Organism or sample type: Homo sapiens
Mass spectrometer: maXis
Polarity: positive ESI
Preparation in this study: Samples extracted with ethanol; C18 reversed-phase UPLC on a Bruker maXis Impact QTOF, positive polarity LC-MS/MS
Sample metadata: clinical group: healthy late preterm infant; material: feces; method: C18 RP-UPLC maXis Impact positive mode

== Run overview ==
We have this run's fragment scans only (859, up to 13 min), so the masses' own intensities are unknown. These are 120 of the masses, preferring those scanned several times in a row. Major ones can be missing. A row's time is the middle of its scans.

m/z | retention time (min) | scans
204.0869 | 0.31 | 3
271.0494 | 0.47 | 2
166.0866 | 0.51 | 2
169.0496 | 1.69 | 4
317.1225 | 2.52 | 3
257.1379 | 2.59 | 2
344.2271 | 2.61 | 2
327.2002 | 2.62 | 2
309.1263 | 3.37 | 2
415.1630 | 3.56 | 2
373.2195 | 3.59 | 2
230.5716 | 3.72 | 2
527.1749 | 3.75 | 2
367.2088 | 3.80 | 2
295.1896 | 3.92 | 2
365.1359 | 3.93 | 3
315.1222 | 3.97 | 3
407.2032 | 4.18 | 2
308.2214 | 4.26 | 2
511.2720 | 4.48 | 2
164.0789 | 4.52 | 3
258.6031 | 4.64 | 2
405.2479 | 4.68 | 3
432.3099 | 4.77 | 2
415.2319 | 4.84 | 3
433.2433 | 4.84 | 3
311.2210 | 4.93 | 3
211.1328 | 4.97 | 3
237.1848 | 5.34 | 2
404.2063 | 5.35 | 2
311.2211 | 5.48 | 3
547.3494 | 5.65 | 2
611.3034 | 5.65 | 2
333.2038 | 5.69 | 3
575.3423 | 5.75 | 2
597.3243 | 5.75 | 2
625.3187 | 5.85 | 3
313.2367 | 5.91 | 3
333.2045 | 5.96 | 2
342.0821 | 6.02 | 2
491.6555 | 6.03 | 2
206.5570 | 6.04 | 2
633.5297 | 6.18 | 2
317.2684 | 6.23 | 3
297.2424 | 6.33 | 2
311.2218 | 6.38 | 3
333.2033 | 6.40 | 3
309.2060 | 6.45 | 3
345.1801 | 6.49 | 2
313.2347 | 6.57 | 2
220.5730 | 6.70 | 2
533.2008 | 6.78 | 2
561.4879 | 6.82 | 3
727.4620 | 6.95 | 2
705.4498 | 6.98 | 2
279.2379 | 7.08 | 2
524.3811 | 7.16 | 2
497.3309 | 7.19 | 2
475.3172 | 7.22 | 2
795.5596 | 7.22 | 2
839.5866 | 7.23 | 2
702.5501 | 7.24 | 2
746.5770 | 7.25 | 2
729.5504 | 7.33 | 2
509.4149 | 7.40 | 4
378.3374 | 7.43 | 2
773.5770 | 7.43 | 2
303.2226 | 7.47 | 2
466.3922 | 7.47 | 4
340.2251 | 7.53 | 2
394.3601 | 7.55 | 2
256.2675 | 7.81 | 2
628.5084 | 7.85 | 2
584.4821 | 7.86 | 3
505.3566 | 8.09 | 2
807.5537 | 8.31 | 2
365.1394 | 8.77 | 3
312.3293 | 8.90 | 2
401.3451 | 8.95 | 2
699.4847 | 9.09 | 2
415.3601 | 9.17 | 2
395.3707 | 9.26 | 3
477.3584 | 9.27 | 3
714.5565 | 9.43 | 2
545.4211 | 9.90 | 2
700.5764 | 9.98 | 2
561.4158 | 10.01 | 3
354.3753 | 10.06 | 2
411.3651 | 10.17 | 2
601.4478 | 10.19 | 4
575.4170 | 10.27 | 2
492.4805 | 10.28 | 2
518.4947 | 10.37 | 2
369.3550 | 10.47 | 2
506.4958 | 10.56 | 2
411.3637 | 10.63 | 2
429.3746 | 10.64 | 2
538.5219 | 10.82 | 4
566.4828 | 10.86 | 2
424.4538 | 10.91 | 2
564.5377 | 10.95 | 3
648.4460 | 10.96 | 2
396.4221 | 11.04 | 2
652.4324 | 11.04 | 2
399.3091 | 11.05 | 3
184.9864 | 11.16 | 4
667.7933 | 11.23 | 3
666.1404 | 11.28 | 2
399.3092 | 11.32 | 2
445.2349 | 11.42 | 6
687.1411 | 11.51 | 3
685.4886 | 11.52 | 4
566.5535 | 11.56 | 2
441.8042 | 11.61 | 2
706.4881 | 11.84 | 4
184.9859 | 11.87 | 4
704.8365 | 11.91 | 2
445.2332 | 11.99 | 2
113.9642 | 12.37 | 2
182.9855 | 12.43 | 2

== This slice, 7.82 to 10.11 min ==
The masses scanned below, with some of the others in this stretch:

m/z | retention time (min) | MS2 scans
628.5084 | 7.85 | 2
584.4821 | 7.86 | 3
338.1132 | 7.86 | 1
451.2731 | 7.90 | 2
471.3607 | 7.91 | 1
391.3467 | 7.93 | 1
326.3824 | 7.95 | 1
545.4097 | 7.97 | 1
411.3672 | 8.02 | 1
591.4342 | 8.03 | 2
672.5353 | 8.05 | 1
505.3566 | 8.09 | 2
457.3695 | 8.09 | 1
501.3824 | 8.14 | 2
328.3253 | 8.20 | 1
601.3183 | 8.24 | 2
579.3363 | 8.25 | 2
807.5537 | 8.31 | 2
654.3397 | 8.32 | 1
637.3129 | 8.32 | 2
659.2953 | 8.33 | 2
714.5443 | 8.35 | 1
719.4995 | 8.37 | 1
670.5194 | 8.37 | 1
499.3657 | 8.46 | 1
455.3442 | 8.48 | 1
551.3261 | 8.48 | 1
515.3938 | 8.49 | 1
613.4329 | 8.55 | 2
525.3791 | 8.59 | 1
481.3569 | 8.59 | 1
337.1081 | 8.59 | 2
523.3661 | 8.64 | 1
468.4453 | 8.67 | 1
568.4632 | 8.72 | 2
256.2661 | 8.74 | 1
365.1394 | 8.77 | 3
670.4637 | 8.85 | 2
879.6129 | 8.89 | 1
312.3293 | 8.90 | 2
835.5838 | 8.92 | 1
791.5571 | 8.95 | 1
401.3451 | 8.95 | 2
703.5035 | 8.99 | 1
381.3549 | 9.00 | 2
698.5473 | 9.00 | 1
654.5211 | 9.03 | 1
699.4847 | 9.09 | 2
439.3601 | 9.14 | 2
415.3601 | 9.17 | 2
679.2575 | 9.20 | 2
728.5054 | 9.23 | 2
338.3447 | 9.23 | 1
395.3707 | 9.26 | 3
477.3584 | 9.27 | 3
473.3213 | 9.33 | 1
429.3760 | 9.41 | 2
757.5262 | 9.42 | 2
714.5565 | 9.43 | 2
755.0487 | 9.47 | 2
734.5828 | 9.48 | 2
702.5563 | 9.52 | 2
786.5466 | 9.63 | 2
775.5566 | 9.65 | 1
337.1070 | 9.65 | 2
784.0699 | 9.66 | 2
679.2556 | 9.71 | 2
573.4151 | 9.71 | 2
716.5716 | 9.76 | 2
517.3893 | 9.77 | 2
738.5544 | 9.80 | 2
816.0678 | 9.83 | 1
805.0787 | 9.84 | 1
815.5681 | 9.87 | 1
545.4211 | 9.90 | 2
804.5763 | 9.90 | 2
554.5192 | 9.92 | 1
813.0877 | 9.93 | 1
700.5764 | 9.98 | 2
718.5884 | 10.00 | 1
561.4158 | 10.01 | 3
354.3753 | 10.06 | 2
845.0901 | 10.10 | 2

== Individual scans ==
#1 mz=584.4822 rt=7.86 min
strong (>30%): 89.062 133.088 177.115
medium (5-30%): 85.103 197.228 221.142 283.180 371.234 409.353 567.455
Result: Mass differences fit NH3 to 567.455. Low-mass fragments fit 85.103 C6H13+.

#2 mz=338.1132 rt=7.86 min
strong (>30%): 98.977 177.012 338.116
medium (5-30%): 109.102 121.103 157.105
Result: Formula C16H17F2N3OS ([M+H]+), rings plus double bonds: 9. No structure assigned.
Fragment ions:
338.116: precursor
177.012: C8H5N2OS+ (C8H13F2N lost)
121.103: C6H14FO+
109.102: C8H13+

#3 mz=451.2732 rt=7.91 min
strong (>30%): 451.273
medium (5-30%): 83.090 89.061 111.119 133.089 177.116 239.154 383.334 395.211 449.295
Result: Mass differences fit C4H8 to 395.211. Low-mass fragments fit 111.119 C8H15+, 89.061 C4H9O2+. Possible markers: 89.061 (polyethylene glycol unit).

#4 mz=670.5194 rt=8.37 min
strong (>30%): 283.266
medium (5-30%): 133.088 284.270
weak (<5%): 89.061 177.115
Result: Candidate ion formulas, none certain: C45H68NO3+ 0.23; C38H72NO8+ 0.13.

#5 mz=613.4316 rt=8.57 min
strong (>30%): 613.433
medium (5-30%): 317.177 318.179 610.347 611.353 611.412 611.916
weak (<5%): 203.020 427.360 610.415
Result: Ion formula C32H62NaO9+; adduct and structure open. Another ion of the same compound would help confirm this.

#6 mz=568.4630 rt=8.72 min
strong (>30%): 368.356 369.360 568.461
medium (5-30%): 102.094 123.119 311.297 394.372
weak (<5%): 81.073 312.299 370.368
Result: Likely formula C33H61NO6 ([M+H]+, ion C33H62NO6+).
Candidates for C33H61NO6 [M+H]+, with the chance of each:
CCCCCCCCCCCCCCCCCC(=O)OCCN1C(C)(C)CC(OC(=O)CCC(=O)O)CC1(C)C (in silico): 0.22
not listed: 0.78
Fragment ions:
568.461: precursor
394.372: C25H48NO2+ (C8H14O4 lost)
370.368: C23H48NO2+ (C10H14O4 lost)
368.356: C23H46NO2+
311.297: C20H39O2+
123.119: C9H15+

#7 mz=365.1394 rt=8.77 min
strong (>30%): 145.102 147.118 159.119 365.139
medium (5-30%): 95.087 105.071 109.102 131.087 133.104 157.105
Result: Best ion formula, uncertain: C22H21O5+.
Fragment ions:
365.139: precursor
159.119: C12H15+
147.118: C11H15+
145.102: C11H13+
131.087: C10H11+
109.102: C8H13+
105.071: C8H9+
95.087: C7H11+

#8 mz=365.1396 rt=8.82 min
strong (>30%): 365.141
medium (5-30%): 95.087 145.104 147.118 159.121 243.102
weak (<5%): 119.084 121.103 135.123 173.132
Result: Best ion formula, uncertain: C22H21O5+.

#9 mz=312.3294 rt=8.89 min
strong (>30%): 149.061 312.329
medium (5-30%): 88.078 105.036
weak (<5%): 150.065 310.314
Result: Best ion formula, uncertain: C20H42NO+. This scan alone may not settle the call.

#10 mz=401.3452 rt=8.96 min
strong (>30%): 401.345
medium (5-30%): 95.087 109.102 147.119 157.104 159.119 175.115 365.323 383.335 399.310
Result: [M+H]+ of C27H44O2; a weak lead is 7-Oxocholesterol, CC(C)CCCC(C)C1CCC2C3C(=O)C=C4CC(O)CCC4(C)C3CCC12C or something close to it. This scan alone may not settle the call.
Candidates for C27H44O2 [M+H]+, with the chance of each:
7-Oxocholesterol, CC(C)CCCC(C)C1CCC2C3C(=O)C=C4CC(O)CCC4(C)C3CCC12C: 0.45
CC(C)CCCC(C)C1CCC2C3C(=O)C=C4CCCC(O)C4(C)C3CCC12C: 0.07
CC(C)CCCC(C)C1CCC2C3CCC45OC4C(=O)CCC5(C)C3CCC12C: 0.07
Colestolone, CC(C)CCCC(C)C1CC(=O)C2=C3CCC4CC(O)CCC4(C)C3CCC21C: 0.03
not listed: 0.38
Fragment ions:
401.345: precursor
383.335: C27H43O+ (H2O lost)
365.323: C27H41+ (2 H2O lost)
159.119: C12H15+
147.119: C11H15+
109.102: C8H13+
95.087: C7H11+

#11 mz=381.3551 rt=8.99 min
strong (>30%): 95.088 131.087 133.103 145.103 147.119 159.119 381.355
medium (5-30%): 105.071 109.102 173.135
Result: Likely formula C28H48O2 ([M+H-2H2O]+, ion C28H45+).
Fragment ions:
381.355: precursor
159.119: C12H15+
147.119: C11H15+
145.103: C11H13+
133.103: C10H13+
131.087: C10H11+
109.102: C8H13+
105.071: C8H9+

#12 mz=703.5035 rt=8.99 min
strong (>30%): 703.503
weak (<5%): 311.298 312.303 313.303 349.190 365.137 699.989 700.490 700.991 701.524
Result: Best ion formula, uncertain: C36H72NaO11+. Another ion of the same compound would help confirm this.

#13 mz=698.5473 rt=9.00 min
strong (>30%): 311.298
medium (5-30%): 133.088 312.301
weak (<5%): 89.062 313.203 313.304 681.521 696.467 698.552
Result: [M+NH4]+ of C36H72O11; a weak lead is CCCCCCCCCCCCCCCCCC(=O)OCCOCCOCCOCCOCCOCCOCCOCCOCCO or something close to it. Likely class: Fatty Acyls.
Fragment ions:
698.552: precursor
311.298: C20H39O2+
133.088: C6H13O3+

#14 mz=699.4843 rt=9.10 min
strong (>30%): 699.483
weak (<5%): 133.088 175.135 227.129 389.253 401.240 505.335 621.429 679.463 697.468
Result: Best ion formula, uncertain: C38H69NO8P+. What was isolated is the M+1 isotope of that ion.

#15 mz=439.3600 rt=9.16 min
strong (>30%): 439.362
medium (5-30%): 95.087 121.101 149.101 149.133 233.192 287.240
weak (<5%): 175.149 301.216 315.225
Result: Likely formula C30H46O2 ([M+H]+, ion C30H47O2+). Likely class: Prenol lipids. This scan alone may not settle the call.
Candidates for C30H46O2 [M+H]+, with the chance of each:
CC1CCC2(C)CCC3(C)C(=CC(=O)C4C5(C)CCC(=O)C(C)(C)C5CCC43C)C2C1C: 0.05
CC1(CO)CCC2(C)CCC3(C)C(=CC(=O)C4C5(C)CC=CC(C)(C)C5CCC43C)C2C1: 0.05
Olean-12-ene-3,11-dione, CC1(C)CCC2(C)CCC3(C)C(=CC(=O)C4C5(C)CCC(=O)C(C)(C)C5CCC43C)C2C1: 0.03
not listed: 0.87
Fragment ions:
439.362: precursor
301.216: C20H29O2+ (C10H18 lost)
287.240: C20H31O+ (C10H16O lost)
233.192: C16H25O+
175.149: C13H19+
149.133: C11H17+
121.101: C9H13+
95.087: C7H11+

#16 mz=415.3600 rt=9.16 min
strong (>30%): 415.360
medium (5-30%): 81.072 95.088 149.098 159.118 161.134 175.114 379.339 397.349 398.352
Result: Likely formula C28H46O2 ([M+H]+, ion C28H47O2+). This scan alone may not settle the call.
Candidates for C28H46O2 [M+H]+, with the chance of each:
CC(C)C(C)CCC(C)C1CCC2C3C(C=O)=C4CC(O)CCC4(C)C3CCC12C: 0.21
C=C1C(=CC=C2CCCC3(C)C2CCC3C(C)CCC(C)C(C)C)CC(O)CC1O: 0.20
CCC(CCCC1CCC2C3C(=O)C=C4CC(O)CCC4(C)C3CCC12C)C(C)C: 0.05
CC(CCCC(C)(C)C)C1CCC2C3C(=O)C=C4CC(O)CCC4(C)C3CCC12C: 0.04
7-Ketocampesterol, CC(C)C(C)CCC(C)C1CCC2C3C(=O)C=C4CC(O)CCC4(C)C3CCC12C: 0.03
not listed: 0.47
Fragment ions:
415.360: precursor
397.349: C28H45O+ (H2O lost)
379.339: C28H43+ (2 H2O lost)
161.134: C12H17+
159.118: C12H15+
149.098: C10H13O+

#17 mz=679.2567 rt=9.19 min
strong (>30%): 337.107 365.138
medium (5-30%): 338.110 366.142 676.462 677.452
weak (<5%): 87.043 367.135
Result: Candidate ion formulas, none certain: C33H43O15+ 0.27; C31H44NaO15+ 0.11.

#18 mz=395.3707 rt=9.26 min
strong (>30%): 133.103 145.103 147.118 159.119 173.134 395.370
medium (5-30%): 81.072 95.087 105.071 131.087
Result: Best ion formula, uncertain: C29H47+. Likely class: Steroids and steroid derivatives.
Candidates, with the chance of each:
Ikshusterol, CCC(CCC(C)C1CCC2C3C(O)C=C4CC(O)CCC4(C)C3CCC12C)C(C)C as [M+H-2H2O]+: 0.19
Stigmast-4-ene-3,6-diol, CCC(CCC(C)C1CCC2C3CC(O)C4=CC(O)CCC4(C)C3CCC12C)C(C)C as [M+H-2H2O]+: 0.04
CCC(CCC(C)C1CCC2C3C=CC4=CC=CCC4(C)C3CCC12C)C(C)C as [M+H]+: 0.04
not listed: 0.73
Fragment ions:
395.370: precursor
173.134: C13H17+
159.119: C12H15+
147.118: C11H15+
145.103: C11H13+
133.103: C10H13+
131.087: C10H11+
105.071: C8H9+
95.087: C7H11+

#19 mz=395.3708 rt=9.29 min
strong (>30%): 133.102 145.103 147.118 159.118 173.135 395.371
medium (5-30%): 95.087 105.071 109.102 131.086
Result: Best ion formula, uncertain: C29H47+. Likely class: Steroids and steroid derivatives.
Candidates, with the chance of each:
Ikshusterol, CCC(CCC(C)C1CCC2C3C(O)C=C4CC(O)CCC4(C)C3CCC12C)C(C)C as [M+H-2H2O]+: 0.19
Stigmast-4-ene-3,6-diol, CCC(CCC(C)C1CCC2C3CC(O)C4=CC(O)CCC4(C)C3CCC12C)C(C)C as [M+H-2H2O]+: 0.04
CCC(CCC(C)C1CCC2C3C=CC4=CC=CCC4(C)C3CCC12C)C(C)C as [M+H]+: 0.04
not listed: 0.73
Fragment ions:
395.371: precursor
173.135: C13H17+
159.118: C12H15+
147.118: C11H15+
145.103: C11H13+
133.102: C10H13+
131.086: C10H11+
109.102: C8H13+
105.071: C8H9+
95.087: C7H11+

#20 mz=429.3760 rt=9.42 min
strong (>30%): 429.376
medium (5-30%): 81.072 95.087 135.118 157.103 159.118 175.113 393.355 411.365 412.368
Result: [M+H]+ of C29H48O2; a weak lead is CCC(CCC(C)C1CCC2C3C(=O)C=C4CC(O)CCC4(C)C3CCC12C)C(C)C or something close to it. Likely class: Steroids and steroid derivatives.
Candidates for C29H48O2 [M+H]+, with the chance of each:
CCC(CCC(C)C1CCC2C3C(=O)C=C4CC(O)CCC4(C)C3CCC12C)C(C)C: 0.24
6alpha-hydroxystigmast-4-en-3-one, CCC(CCC(C)C1CCC2C3CC(O)C4=CC(=O)CCC4(C)C3CCC12C)C(C)C: 0.10
CCC(CCC(C)C1CCC2C3C(C=O)=C4CC(O)CCC4(C)C3CCC12C)C(C)C: 0.05
not listed: 0.61
Fragment ions:
429.376: precursor
411.365: C29H47O+ (H2O lost)
393.355: C29H45+ (2 H2O lost)
175.113: C12H15O+
159.118: C12H15+
157.103: C12H13+
135.118: C10H15+
95.087: C7H11+

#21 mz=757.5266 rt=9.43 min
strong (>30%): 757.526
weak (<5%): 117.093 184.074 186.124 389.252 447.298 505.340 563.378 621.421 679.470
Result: Best ion formula, uncertain: C42H75N2NaO6P+. Another ion of the same compound would help confirm this.
Fragment ions:
757.526: precursor
186.124: C11H17NNa+
117.093: C6H13O2+

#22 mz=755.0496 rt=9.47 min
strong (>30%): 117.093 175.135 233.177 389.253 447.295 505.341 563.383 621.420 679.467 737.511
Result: Low-mass fragments fit 117.093 C6H13O2+.

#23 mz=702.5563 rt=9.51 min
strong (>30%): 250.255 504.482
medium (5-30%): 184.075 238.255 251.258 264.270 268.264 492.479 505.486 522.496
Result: Likely formula C39H75NO9 ([M+H]+, ion C39H76NO9+).
Fragment ions:
504.482: C33H62NO2+ (C6H14O7 lost)
492.479: C32H62NO2+
268.264: C17H34NO+
264.270: C18H34N+
250.255: C17H32N+
238.255: C16H32N+

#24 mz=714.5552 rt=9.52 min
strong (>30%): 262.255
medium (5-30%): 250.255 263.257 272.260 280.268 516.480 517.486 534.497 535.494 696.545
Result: A weak lead: HexCer 34:2;O3, C40H75NO9, [M+H]+.
Fragment ions:
696.545: C40H74NO8+ (H2O lost)
535.494: C38H63O+
516.480: C34H62NO2+ (C6H14O7 lost)
272.260: C16H34NO2+
262.255: C18H32N+
250.255: C17H32N+

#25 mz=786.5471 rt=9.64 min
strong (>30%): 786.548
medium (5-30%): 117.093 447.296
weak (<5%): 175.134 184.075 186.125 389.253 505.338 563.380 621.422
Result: Best ion formula, uncertain: C44H78NNaO7P+. Another ion of the same compound would help confirm this.

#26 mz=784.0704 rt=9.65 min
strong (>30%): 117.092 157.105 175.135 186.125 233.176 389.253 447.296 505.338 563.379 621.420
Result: Not annotated.

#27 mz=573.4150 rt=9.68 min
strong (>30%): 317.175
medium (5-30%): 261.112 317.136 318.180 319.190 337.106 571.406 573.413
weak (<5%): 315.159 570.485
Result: Likely formula C33H58O6 ([M+Na]+, ion C33H58NaO6+).
Fragment ions:
573.413: precursor
317.175: C17H26NaO4+
317.136: C16H22NaO5+

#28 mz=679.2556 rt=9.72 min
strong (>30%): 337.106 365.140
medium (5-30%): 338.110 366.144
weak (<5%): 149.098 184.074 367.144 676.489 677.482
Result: Candidate ion formulas, none certain: C33H43O15+ 0.21; C40H39O10+ 0.08.

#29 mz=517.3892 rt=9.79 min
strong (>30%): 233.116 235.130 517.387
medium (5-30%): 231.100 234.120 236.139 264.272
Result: Likely formula C30H54O5 ([M+Na]+, ion C30H54NaO5+). This scan alone may not settle the call.
Fragment ions:
517.387: precursor
235.130: C12H20NaO3+
231.100: C12H16NaO3+

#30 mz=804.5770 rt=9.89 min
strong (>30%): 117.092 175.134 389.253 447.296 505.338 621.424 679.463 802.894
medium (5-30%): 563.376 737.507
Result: Unknown.

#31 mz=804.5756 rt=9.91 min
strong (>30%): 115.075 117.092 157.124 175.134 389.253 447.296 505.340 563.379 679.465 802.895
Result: Low-mass fragments fit 157.124 C9H17O2+.

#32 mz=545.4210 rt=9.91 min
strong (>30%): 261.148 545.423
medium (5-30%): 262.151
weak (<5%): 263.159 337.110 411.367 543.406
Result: Likely formula C32H58O5 ([M+Na]+, ion C32H58NaO5+).
Candidates for C32H58O5 [M+Na]+, with the chance of each:
CCCCCCCCCCCCCCCCCC(=O)OC1CCC(C)C23OC(C)C(CC(O)C12C)C3O (in silico): 0.04
CCCCCCCCCCCCCCCCCC(=O)OC1CCC(O)C2CC(=O)OC(C)CCCCC12 (in silico): 0.03
CCCCCCCCCCCCCCCCCOC1OC2OC3(C)CCC4C(C)CCC(C1C)C24OO3 (in silico): 0.03
not listed: 0.90

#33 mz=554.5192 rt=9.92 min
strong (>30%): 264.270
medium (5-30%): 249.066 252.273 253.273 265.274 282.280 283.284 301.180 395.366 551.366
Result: Likely formula C34H67NO4 ([M+H]+, ion C34H68NO4+). This scan alone may not settle the call.
Fragment ions:
282.280: C18H36NO+
264.270: C18H34N+

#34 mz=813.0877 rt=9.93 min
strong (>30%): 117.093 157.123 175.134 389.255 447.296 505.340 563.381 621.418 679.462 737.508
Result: Low-mass fragments fit 117.093 C6H13O2+.

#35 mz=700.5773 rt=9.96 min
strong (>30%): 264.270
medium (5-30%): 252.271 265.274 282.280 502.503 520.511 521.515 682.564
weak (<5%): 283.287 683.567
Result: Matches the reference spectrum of HexCer 18:1;O2/16:0: C40H77NO8, ion [M+H]+. Compound class: hexosylceramide.
Fragment ions:
682.564: C40H76NO7+ (H2O lost)
520.511: C34H66NO2+ (C6H12O6 lost)
502.503: C34H64NO+ (C6H14O7 lost)
282.280: C18H36NO+
264.270: C18H34N+

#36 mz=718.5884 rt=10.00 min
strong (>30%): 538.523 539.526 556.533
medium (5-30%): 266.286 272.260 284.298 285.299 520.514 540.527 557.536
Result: Probably HexCer 34:0;O3, C40H79NO9, as [M+H]+.
Fragment ions:
556.533: C34H70NO4+ (C6H10O5 lost)
538.523: C34H68NO3+ (C6H12O6 lost)
520.514: C34H66NO2+ (C6H14O7 lost)
284.298: C18H38NO+
272.260: C16H34NO2+
266.286: C18H36N+

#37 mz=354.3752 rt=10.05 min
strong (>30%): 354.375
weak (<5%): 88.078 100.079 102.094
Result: Ion formula C23H48NO+; adduct and structure open. This scan alone may not settle the call.

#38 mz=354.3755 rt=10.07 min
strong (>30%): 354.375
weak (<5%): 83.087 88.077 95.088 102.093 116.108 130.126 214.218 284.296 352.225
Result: Likely formula C23H47NO ([M+H]+, ion C23H48NO+). This scan alone may not settle the call.
Candidates for C23H47NO [M+H]+, with the chance of each:
N-undecyldodecanamide, CCCCCCCCCCCNC(=O)CCCCCCCCCCC: 0.06
N-methyldocosanamide, CCCCCCCCCCCCCCCCCCCCCC(=O)NC: 0.04
not listed: 0.90
Fragment ions:
354.375: precursor
284.296: C18H38NO+ (C5H10 lost)
214.218: C13H28NO+ (C10H20 lost)
116.108: C6H14NO+
102.093: C5H12NO+
88.077: C4H10NO+
83.087: C6H11+

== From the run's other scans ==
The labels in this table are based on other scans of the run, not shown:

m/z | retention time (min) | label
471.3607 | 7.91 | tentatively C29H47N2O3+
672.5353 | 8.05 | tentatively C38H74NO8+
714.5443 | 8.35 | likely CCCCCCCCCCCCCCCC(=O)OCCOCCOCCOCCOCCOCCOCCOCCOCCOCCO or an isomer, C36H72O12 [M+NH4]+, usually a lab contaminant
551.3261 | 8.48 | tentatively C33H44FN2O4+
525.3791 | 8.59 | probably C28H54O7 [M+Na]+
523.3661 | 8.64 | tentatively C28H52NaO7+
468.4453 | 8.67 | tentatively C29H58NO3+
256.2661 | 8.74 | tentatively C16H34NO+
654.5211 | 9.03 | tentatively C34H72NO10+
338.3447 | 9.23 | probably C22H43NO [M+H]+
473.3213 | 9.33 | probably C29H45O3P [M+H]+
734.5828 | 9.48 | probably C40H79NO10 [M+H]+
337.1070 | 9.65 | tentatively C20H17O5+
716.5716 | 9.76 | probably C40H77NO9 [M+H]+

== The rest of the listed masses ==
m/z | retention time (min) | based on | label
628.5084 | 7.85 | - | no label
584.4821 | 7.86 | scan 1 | no label
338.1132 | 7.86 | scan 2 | probably C16H17F2N3OS [M+H]+
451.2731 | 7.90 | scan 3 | no label
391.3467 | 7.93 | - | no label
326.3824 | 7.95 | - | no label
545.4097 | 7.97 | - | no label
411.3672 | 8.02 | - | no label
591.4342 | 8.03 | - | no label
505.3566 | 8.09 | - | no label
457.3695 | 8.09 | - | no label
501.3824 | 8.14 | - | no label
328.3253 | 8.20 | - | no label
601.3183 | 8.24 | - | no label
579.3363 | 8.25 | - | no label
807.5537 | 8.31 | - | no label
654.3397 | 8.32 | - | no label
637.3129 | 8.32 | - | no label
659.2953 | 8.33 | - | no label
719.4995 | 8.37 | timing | probably [M+Na]+ of the molecule that gives 714.5443 (C36H72O12), usually a lab contaminant
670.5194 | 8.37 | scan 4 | no label
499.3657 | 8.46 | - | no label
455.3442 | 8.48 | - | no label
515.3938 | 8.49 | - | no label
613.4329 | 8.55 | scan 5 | probably C32H62NaO9+
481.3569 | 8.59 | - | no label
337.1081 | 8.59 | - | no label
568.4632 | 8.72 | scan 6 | probably C33H61NO6 [M+H]+
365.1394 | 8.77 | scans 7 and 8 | tentatively C22H21O5+
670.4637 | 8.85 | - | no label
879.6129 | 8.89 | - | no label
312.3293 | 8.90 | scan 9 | tentatively C20H42NO+
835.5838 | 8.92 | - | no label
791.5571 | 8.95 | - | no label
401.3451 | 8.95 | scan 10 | tentatively 7-Oxocholesterol or an isomer, C27H44O2 [M+H]+
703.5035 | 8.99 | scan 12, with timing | probably [M+Na]+ of the molecule that gives 698.5473 (C36H72O11), usually a lab contaminant
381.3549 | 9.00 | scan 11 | probably C28H48O2 [M+H-2H2O]+
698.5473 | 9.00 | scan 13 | tentatively CCCCCCCCCCCCCCCCCC(=O)OCCOCCOCCOCCOCCOCCOCCOCCOCCO or an isomer, C36H72O11 [M+NH4]+, usually a lab contaminant
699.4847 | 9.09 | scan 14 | perhaps an isotope peak of C38H69NO8P+
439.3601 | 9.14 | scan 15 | probably C30H46O2 [M+H]+
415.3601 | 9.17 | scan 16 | probably C28H46O2 [M+H]+
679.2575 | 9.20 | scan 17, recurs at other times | no label (perhaps background, or a peak's tail)
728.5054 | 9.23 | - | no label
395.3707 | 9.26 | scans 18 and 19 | tentatively C29H47+
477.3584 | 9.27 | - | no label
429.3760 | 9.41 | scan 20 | tentatively CCC(CCC(C)C1CCC2C3C(=O)C=C4CC(O)CCC4(C)C3CCC12C)C(C)C or an isomer, C29H48O2 [M+H]+
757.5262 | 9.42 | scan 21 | tentatively C42H75N2NaO6P+
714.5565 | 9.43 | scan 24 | tentatively HexCer 34:2;O3, C40H75NO9 [M+H]+
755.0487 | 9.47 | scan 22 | no label
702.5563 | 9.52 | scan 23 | probably C39H75NO9 [M+H]+
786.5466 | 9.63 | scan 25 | tentatively C44H78NNaO7P+
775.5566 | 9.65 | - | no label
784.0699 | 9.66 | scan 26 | no label
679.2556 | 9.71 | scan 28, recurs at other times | no label (perhaps background, or a peak's tail)
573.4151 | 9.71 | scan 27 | probably C33H58O6 [M+Na]+
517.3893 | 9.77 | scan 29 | probably C30H54O5 [M+Na]+
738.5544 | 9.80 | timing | probably [M+Na]+ of the molecule that gives 716.5716 (C40H77NO9)
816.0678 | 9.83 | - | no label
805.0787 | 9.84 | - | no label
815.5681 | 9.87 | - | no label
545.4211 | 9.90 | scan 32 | probably C32H58O5 [M+Na]+
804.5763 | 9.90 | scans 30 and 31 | no label
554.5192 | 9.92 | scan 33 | probably C34H67NO4 [M+H]+
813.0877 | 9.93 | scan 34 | no label
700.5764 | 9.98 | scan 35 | putatively HexCer 18:1;O2/16:0, C40H77NO8 [M+H]+
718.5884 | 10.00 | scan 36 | likely HexCer 34:0;O3, C40H79NO9 [M+H]+
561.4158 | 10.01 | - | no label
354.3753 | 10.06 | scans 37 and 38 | probably C23H47NO [M+H]+
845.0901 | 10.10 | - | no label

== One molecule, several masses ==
- At 8.35 min, 2 masses probably come from one molecule, likely CCCCCCCCCCCCCCCC(=O)OCCOCCOCCOCCOCCOCCOCCOCCOCCOCCO or an isomer (C36H72O12), usually a lab contaminant: 714.5443 [M+NH4]+ and 719.4995 [M+Na]+.
- At 9.00 min, 2 masses probably come from one molecule, tentatively CCCCCCCCCCCCCCCCCC(=O)OCCOCCOCCOCCOCCOCCOCCOCCOCCO or an isomer (C36H72O11), usually a lab contaminant: 698.5473 [M+NH4]+ and 703.5035 [M+Na]+.
- At 9.76 min, 2 masses probably come from one molecule, C40H77NO9: 716.5716 [M+H]+ and 738.5544 [M+Na]+.